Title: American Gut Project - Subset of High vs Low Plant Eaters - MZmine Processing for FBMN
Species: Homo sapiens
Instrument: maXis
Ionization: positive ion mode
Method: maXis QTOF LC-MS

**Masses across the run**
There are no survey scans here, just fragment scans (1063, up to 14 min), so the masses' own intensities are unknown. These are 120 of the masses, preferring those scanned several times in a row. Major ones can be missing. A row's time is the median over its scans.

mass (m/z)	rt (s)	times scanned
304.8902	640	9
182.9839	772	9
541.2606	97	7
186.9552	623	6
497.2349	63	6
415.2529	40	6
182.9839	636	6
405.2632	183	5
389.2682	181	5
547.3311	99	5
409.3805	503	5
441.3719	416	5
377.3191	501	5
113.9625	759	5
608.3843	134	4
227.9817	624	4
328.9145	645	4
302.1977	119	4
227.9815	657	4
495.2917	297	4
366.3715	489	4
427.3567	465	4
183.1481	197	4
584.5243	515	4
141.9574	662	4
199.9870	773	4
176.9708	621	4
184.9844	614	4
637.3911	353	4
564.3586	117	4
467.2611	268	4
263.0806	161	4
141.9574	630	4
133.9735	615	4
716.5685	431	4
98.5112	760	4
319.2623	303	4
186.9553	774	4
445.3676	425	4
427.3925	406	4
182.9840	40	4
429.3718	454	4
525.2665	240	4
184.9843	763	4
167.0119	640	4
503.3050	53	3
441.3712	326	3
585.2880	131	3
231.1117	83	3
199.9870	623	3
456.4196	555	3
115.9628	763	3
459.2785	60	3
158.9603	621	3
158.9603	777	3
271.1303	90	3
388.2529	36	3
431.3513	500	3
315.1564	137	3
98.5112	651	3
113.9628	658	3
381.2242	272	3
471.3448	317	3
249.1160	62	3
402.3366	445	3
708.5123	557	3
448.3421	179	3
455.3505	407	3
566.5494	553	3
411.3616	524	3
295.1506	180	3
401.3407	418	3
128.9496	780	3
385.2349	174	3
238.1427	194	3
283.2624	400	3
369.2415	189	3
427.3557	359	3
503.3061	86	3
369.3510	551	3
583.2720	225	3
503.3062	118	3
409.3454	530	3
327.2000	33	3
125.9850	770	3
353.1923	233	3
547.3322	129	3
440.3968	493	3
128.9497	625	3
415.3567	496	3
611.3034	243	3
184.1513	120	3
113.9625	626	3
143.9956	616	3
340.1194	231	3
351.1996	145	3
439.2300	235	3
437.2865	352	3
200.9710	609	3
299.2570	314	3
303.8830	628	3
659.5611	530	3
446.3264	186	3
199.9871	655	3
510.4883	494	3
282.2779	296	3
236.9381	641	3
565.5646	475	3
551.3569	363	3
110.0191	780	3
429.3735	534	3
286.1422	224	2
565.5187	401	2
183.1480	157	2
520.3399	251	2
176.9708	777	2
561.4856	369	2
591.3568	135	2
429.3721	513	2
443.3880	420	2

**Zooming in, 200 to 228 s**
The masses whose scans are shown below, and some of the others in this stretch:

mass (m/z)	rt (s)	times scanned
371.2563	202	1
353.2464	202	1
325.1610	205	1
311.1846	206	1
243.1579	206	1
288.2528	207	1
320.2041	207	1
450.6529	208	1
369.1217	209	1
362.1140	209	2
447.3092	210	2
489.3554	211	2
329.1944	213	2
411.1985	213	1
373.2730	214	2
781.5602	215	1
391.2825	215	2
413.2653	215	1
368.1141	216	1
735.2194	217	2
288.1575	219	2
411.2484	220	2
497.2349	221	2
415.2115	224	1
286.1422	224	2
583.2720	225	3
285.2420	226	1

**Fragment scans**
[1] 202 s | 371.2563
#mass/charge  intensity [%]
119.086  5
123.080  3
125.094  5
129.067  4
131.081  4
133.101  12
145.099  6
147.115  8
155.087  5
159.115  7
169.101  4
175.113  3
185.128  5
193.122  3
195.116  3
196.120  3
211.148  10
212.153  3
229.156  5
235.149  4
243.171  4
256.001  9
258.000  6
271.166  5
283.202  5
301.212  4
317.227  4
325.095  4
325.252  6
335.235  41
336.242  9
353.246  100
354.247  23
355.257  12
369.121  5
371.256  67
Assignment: Composition C24H35O3+; not identified further. Confidence 0.98. Class: Steroids and steroid derivatives.
Fragment ions:
  119.086: C9H11+
  125.094: C8H13O+
  133.101: C10H13+
  145.099: C11H13+
  147.115: C11H15+
  159.115: C12H15+
  211.148: C16H19+
  229.156: C16H21O+
  271.166: C18H23O2+
  283.202: C20H27O+
  325.252: C23H33O+
  335.235: C24H31O+
  353.246: C24H33O2+
  371.256: C24H35O3+ (precursor)
Chance of each structure:
  3-Oxo-5beta-chola-7,11-dien-24-oic Acid, CC(CCC(=O)O)C1CCC2C3=CCC4CC(=O)CCC4(C)C3C=CC21C as [M+H]+: 13%
  3-Dehydrocholic acid, CC(CCC(=O)O)C1CCC2C3C(O)CC4CC(=O)CCC4(C)C3CC(O)C12C as [M+H-2H2O]+: 5%
  other: 82%

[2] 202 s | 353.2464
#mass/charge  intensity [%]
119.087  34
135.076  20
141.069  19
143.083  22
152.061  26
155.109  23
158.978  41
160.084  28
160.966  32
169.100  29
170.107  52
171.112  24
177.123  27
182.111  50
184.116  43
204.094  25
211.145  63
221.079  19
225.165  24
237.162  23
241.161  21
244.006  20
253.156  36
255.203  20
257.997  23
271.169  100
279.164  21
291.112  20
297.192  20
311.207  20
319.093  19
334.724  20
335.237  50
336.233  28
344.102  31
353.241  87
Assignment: Low-mass fragments fit 169.100 C13H13+, 141.069 C11H9+.

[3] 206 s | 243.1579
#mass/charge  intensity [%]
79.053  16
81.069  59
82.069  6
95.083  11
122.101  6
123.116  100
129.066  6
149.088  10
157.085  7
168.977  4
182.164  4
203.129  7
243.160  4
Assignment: C13H23O4+; most likely C13H22O4 as [M+H]+. No structure assigned. Confidence 0.91.
Fragment ions:
  79.053: C6H7+
  81.069: C6H9+
  95.083: C7H11+
  123.116: C9H15+
  157.085: C8H13O3+
  243.160: C13H23O4+ (precursor)

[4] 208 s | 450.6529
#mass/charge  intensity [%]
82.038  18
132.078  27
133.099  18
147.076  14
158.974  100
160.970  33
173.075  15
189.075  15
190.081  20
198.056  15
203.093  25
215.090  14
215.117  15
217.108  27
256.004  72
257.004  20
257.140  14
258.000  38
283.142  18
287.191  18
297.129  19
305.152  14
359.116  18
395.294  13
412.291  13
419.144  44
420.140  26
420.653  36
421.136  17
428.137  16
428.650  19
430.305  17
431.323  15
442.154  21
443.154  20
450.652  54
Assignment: Low-mass fragments fit 82.038 C3H4N3+.

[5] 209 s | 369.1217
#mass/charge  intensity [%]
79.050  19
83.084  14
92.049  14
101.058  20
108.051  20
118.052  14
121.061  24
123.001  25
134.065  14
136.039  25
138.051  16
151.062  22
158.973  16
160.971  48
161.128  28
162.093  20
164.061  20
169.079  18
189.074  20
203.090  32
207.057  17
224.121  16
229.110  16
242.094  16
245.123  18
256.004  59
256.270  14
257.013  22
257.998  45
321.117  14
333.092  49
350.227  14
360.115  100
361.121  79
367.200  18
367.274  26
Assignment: Precursor loses CH4S to 321.117. Low-mass fragments fit 92.049 C6H6N+, 83.084 C6H11+.

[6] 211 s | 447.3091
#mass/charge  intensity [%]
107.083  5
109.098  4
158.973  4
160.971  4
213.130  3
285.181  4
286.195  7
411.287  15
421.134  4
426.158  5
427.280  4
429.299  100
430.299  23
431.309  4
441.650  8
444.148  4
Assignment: C27H43O5+; most likely C27H42O5 as [M+H]+. No structure assigned. Confidence 0.78.
Fragment ions:
  285.181: C19H25O2+
  411.287: C27H39O3+
  429.299: C27H41O4+
Chance of each structure for C27H42O5 [M+H]+:
  CC1CCC2(OC1)OC1CC3C4CCC5CC(O)CCC5(C)C4C(=O)C(O)C3(C)C1C2C: 22%
  CC(CCC(=O)O)C1CCC2(C)C3C(=O)CC4C(C)(C)C(O)CCC4(C)C3C(=O)CC12C: 12%
  Leontogenin, CC1CCC2(OC1)OC1CC3C4C(CCC3(C)C1C2C)C1(C)CCC(O)CC1(O)C4C=O: 3%
  other: 63%

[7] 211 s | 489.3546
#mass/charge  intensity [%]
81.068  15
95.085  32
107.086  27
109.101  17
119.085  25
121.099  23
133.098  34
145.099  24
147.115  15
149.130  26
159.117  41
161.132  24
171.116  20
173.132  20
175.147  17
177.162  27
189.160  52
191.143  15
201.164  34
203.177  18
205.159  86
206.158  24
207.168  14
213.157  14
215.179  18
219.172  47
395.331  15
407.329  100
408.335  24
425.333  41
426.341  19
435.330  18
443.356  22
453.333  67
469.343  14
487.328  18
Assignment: Composition C30H49O5+; not identified further. Confidence 1.00. Class: Prenol lipids.
Fragment ions:
  95.085: C7H11+
  107.086: C8H11+
  109.101: C8H13+
  119.085: C9H11+
  121.099: C9H13+
  145.099: C11H13+
  147.115: C11H15+
  159.117: C12H15+
  161.132: C12H17+
  171.116: C13H15+
  173.132: C13H17+
  175.147: C13H19+
  177.162: C13H21+
  191.143: C13H19O+
  203.177: C15H23+
  205.159: C14H21O+
  215.179: C16H23+
  219.172: C15H23O+
  395.331: C28H43O+
  407.329: C29H43O+
  453.333: C30H45O3+

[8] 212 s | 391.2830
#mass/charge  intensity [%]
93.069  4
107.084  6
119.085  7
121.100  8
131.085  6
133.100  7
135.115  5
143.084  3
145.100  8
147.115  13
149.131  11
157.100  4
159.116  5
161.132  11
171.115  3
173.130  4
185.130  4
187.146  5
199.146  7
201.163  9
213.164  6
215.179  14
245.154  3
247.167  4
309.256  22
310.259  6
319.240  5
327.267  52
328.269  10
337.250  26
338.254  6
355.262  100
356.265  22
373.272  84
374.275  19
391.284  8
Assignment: [M+H]+, C24H38O4, CC(CCC(=O)O)C1CCC2C3CCC4CC(O)CCC4(C)C3CC(=O)C12C, 12-Ketolithocholic acid [level 2]. Compound class: Steroids and steroid derivatives.
Fragment ions:
  107.084: C8H11+
  119.085: C9H11+
  121.100: C9H13+
  131.085: C10H11+
  133.100: C10H13+
  135.115: C10H15+
  145.100: C11H13+
  147.115: C11H15+
  149.131: C11H17+
  157.100: C12H13+
  159.116: C12H15+
  161.132: C12H17+
  171.115: C13H15+
  173.130: C13H17+
  185.130: C14H17+
  187.146: C14H19+
  199.146: C15H19+
  201.163: C15H21+
  213.164: C16H21+
  215.179: C16H23+
  245.154: C16H21O2+
  247.167: C16H23O2+
  309.256: C23H33+
  319.240: C24H31+
  327.267: C23H35O+
  337.250: C24H33O+
  355.262: C24H35O2+
  373.272: C24H37O3+
  391.284: C24H39O4+ (precursor)

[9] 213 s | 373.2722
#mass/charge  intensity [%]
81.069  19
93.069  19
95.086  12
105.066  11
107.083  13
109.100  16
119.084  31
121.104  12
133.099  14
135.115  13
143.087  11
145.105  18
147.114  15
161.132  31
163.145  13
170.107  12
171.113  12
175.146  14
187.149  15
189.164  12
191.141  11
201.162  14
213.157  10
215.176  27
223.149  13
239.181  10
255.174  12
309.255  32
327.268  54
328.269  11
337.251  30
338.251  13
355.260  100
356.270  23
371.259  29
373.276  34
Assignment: Elutes with scan 8, and together they fit one molecule, C24H38O4, as [M+H]+ there and [M+H-H2O]+ here. So this ion is probably C24H37O3+.
Fragment ions:
  81.069: C6H9+
  93.069: C7H9+
  95.086: C7H11+
  109.100: C8H13+
  119.084: C9H11+
  133.099: C10H13+
  135.115: C10H15+
  161.132: C12H17+
  175.146: C13H19+
  191.141: C13H19O+
  201.162: C15H21+
  255.174: C18H23O+
  309.255: C23H33+
  327.268: C23H35O+
  337.251: C24H33O+
  355.260: C24H35O2+

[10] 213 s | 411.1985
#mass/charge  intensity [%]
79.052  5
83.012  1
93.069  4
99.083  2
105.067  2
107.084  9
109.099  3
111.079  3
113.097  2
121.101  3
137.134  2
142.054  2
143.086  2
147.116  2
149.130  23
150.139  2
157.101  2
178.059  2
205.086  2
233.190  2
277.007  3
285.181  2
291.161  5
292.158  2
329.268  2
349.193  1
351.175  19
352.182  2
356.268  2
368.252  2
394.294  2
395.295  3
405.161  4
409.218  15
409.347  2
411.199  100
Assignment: C19H32NaO8+; most likely C19H32O8 as [M+Na]+. No structure assigned. Confidence 0.93. Class: Carboxylic acids and derivatives.
Fragment ions:
  83.012: C4H3O2+
  93.069: C7H9+
  107.084: C8H11+
  111.079: C7H11O+
  121.101: C9H13+
  147.116: C11H15+
  205.086: C12H13O3+
  285.181: C17H26NaO2+
  349.193: C18H30NaO5+
  351.175: C17H28NaO6+
  411.199: C19H32NaO8+ (precursor)

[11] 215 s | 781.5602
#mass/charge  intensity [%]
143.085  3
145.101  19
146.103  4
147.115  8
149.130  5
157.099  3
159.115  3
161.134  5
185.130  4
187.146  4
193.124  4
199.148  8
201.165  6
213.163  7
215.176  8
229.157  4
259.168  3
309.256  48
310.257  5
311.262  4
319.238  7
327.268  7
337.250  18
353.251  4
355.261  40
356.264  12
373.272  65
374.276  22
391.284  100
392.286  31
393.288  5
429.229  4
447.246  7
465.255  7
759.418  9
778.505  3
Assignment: Appears at about the same time as scan 8, and together they fit one molecule, C24H38O4, as [M+H]+ there and [2M+H]+ here. So this ion is probably C48H77O8+.
Fragment ions:
  145.101: C11H13+
  147.115: C11H15+
  149.130: C11H17+
  187.146: C14H19+
  199.148: C15H19+
  213.163: C16H21+
  215.176: C16H23+
  229.157: C16H21O+
  309.256: C23H33+
  319.238: C24H31+
  327.268: C23H35O+
  337.250: C24H33O+
  353.251: C17H37O7+
  355.261: C24H35O2+
  373.272: C24H37O3+
  391.284: C24H39O4+

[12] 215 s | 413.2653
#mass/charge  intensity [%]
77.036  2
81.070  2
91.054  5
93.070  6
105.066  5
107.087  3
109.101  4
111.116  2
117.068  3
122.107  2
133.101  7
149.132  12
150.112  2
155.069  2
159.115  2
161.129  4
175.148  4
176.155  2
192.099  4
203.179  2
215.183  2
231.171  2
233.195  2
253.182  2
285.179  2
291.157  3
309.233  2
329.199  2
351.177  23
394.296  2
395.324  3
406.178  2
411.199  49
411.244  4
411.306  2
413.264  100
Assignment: Elutes with scan 8, and together they fit one molecule, C24H38O4, as [M+H]+ there and [M+Na]+ here. The ion is then C24H38NaO4+.

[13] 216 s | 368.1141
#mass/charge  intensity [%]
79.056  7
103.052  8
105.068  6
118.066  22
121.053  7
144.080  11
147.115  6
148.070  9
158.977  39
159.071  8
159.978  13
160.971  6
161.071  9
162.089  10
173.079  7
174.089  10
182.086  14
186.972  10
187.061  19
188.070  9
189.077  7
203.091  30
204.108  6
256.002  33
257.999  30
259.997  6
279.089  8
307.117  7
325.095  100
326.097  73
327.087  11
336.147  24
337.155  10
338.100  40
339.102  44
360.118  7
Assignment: Precursor loses CH2O to 338.100. Low-mass fragments fit 144.080 C10H10N+.

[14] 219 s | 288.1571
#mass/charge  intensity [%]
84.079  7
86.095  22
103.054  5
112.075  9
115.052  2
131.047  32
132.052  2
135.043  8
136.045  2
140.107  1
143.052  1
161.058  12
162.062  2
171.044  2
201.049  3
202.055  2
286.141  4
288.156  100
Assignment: C17H22NO3+; most likely C17H21NO3 as [M+H]+. No structure assigned. Confidence 0.97. Class: Benzodioxoles.
Fragment ions:
  84.079: C5H10N+
  86.095: C5H12N+
  103.054: C8H7+
  112.075: C6H10NO+
  131.047: C9H7O+
  135.043: C8H7O2+
  140.107: C8H14NO+
  161.058: C10H9O2+
  171.044: C11H7O2+
  288.156: C17H22NO3+ (precursor)
Chance of each structure for C17H21NO3 [M+H]+:
  5-(1,3-benzodioxol-5-yl)-1-piperidin-1-ylpent-4-en-1-one, O=C(CCC=Cc1ccc2c(c1)OCO2)N1CCCCC1 (in silico): 15%
  other: 85%

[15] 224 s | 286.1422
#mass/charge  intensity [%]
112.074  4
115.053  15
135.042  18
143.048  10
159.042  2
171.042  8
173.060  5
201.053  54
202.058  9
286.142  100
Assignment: [M+H]+ of Piperine (C17H19NO3); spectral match. O=C(C=CC=Cc1ccc2c(c1)OCO2)N1CCCCC1. Belongs to Alkaloids and derivatives.
Fragment ions:
  112.074: C6H10NO+ (*C(=O)N1CCCCC1)
  115.053: C9H7+
  135.042: C8H7O2+
  143.048: C10H7O+
  159.042: C10H7O2+
  171.042: C11H7O2+
  173.060: C11H9O2+ (*C=CC=Cc1ccc2c(c1)OCO2)
  201.053: C12H9O3+ (*C(=O)C=CC=Cc1ccc2c(c1)OCO2)
  286.142: C17H20NO3+ (precursor)

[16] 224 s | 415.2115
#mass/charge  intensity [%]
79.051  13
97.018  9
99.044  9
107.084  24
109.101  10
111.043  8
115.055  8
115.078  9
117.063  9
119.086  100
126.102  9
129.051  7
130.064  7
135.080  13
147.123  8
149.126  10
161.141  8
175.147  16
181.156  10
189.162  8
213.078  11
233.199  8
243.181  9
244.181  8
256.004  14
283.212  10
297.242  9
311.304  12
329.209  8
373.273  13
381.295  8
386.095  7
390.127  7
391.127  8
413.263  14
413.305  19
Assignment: Tentative composition C24H31O6+. Confidence 0.53.
Fragment ions:
  99.044: C5H7O2+
  107.084: C8H11+
  109.101: C8H13+
  111.043: C6H7O2+
  119.086: C9H11+
  135.080: C9H11O+
  175.147: C13H19+
  181.156: C12H21O+
  189.162: C14H21+
  329.209: C21H29O3+
Chance of each structure:
  Dimethyldibenzylidene sorbitol, Cc1ccc(C2OC3COC(c4ccc(C)c(C)c4)OC3C(C(O)CO)O2)cc1C as [M+H]+: 14%
  Schizandrin, COc1cc2c(c(OC)c1OC)-c1c(cc(OC)c(OC)c1OC)CC(C)(O)C(C)C2 as [M+H-H2O]+: 6%
  CCc1ccc(C2OC3COC(c4ccc(CC)cc4)OC3C(C(O)CO)O2)cc1 as [M+H]+: 6%
  other: 74%

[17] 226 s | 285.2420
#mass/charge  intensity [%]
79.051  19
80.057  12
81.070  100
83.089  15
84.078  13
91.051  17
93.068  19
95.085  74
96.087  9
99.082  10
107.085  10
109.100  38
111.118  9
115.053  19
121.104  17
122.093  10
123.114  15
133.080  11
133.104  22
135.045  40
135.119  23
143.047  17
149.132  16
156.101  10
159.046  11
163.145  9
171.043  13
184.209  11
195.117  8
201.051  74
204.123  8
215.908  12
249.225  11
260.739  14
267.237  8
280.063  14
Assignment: Composition C17H33O3+; not identified further. This scan alone may not settle the call. Much of the strong signal is not assigned to this ion.

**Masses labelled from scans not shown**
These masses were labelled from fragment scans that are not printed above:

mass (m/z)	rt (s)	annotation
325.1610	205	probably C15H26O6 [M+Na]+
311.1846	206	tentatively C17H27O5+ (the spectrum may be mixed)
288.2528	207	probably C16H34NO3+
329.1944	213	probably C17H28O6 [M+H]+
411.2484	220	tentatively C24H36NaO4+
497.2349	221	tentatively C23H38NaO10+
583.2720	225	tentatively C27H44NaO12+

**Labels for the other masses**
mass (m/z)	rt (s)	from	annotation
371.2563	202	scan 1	C24H35O3+
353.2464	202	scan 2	not assigned
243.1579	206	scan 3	probably C13H22O4 [M+H]+
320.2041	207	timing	probably [M+NH4]+ of the molecule that gives 325.1610 (C15H26O6)
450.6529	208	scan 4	not assigned
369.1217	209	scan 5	not assigned
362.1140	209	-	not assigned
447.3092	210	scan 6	probably C27H42O5 [M+H]+
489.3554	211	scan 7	C30H49O5+
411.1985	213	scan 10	probably C19H32O8 [M+Na]+
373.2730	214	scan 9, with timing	probably [M+H-H2O]+ of the molecule that gives 391.2825 (putatively 12-Ketolithocholic acid)
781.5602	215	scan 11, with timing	probably [2M+H]+ of the molecule that gives 391.2825 (putatively 12-Ketolithocholic acid)
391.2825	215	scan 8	putatively 12-Ketolithocholic acid, C24H38O4 [M+H]+
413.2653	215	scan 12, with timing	probably [M+Na]+ of the molecule that gives 391.2825 (putatively 12-Ketolithocholic acid)
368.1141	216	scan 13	not assigned
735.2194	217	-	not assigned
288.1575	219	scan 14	probably C17H21NO3 [M+H]+
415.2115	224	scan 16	tentatively C24H31O6+
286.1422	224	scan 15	putatively Piperine, C17H19NO3 [M+H]+
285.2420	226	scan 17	probably C17H33O3+ (the spectrum may be mixed)

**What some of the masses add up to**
- At 205 s, 2 masses probably come from one molecule, C15H26O6: 325.1610 [M+Na]+ and 320.2041 [M+NH4]+.
- At 215 s, 4 masses probably come from one molecule, putatively 12-Ketolithocholic acid (C24H38O4): 391.2825 [M+H]+, 413.2653 [M+Na]+, 373.2730 [M+H-H2O]+ and 781.5602 [2M+H]+.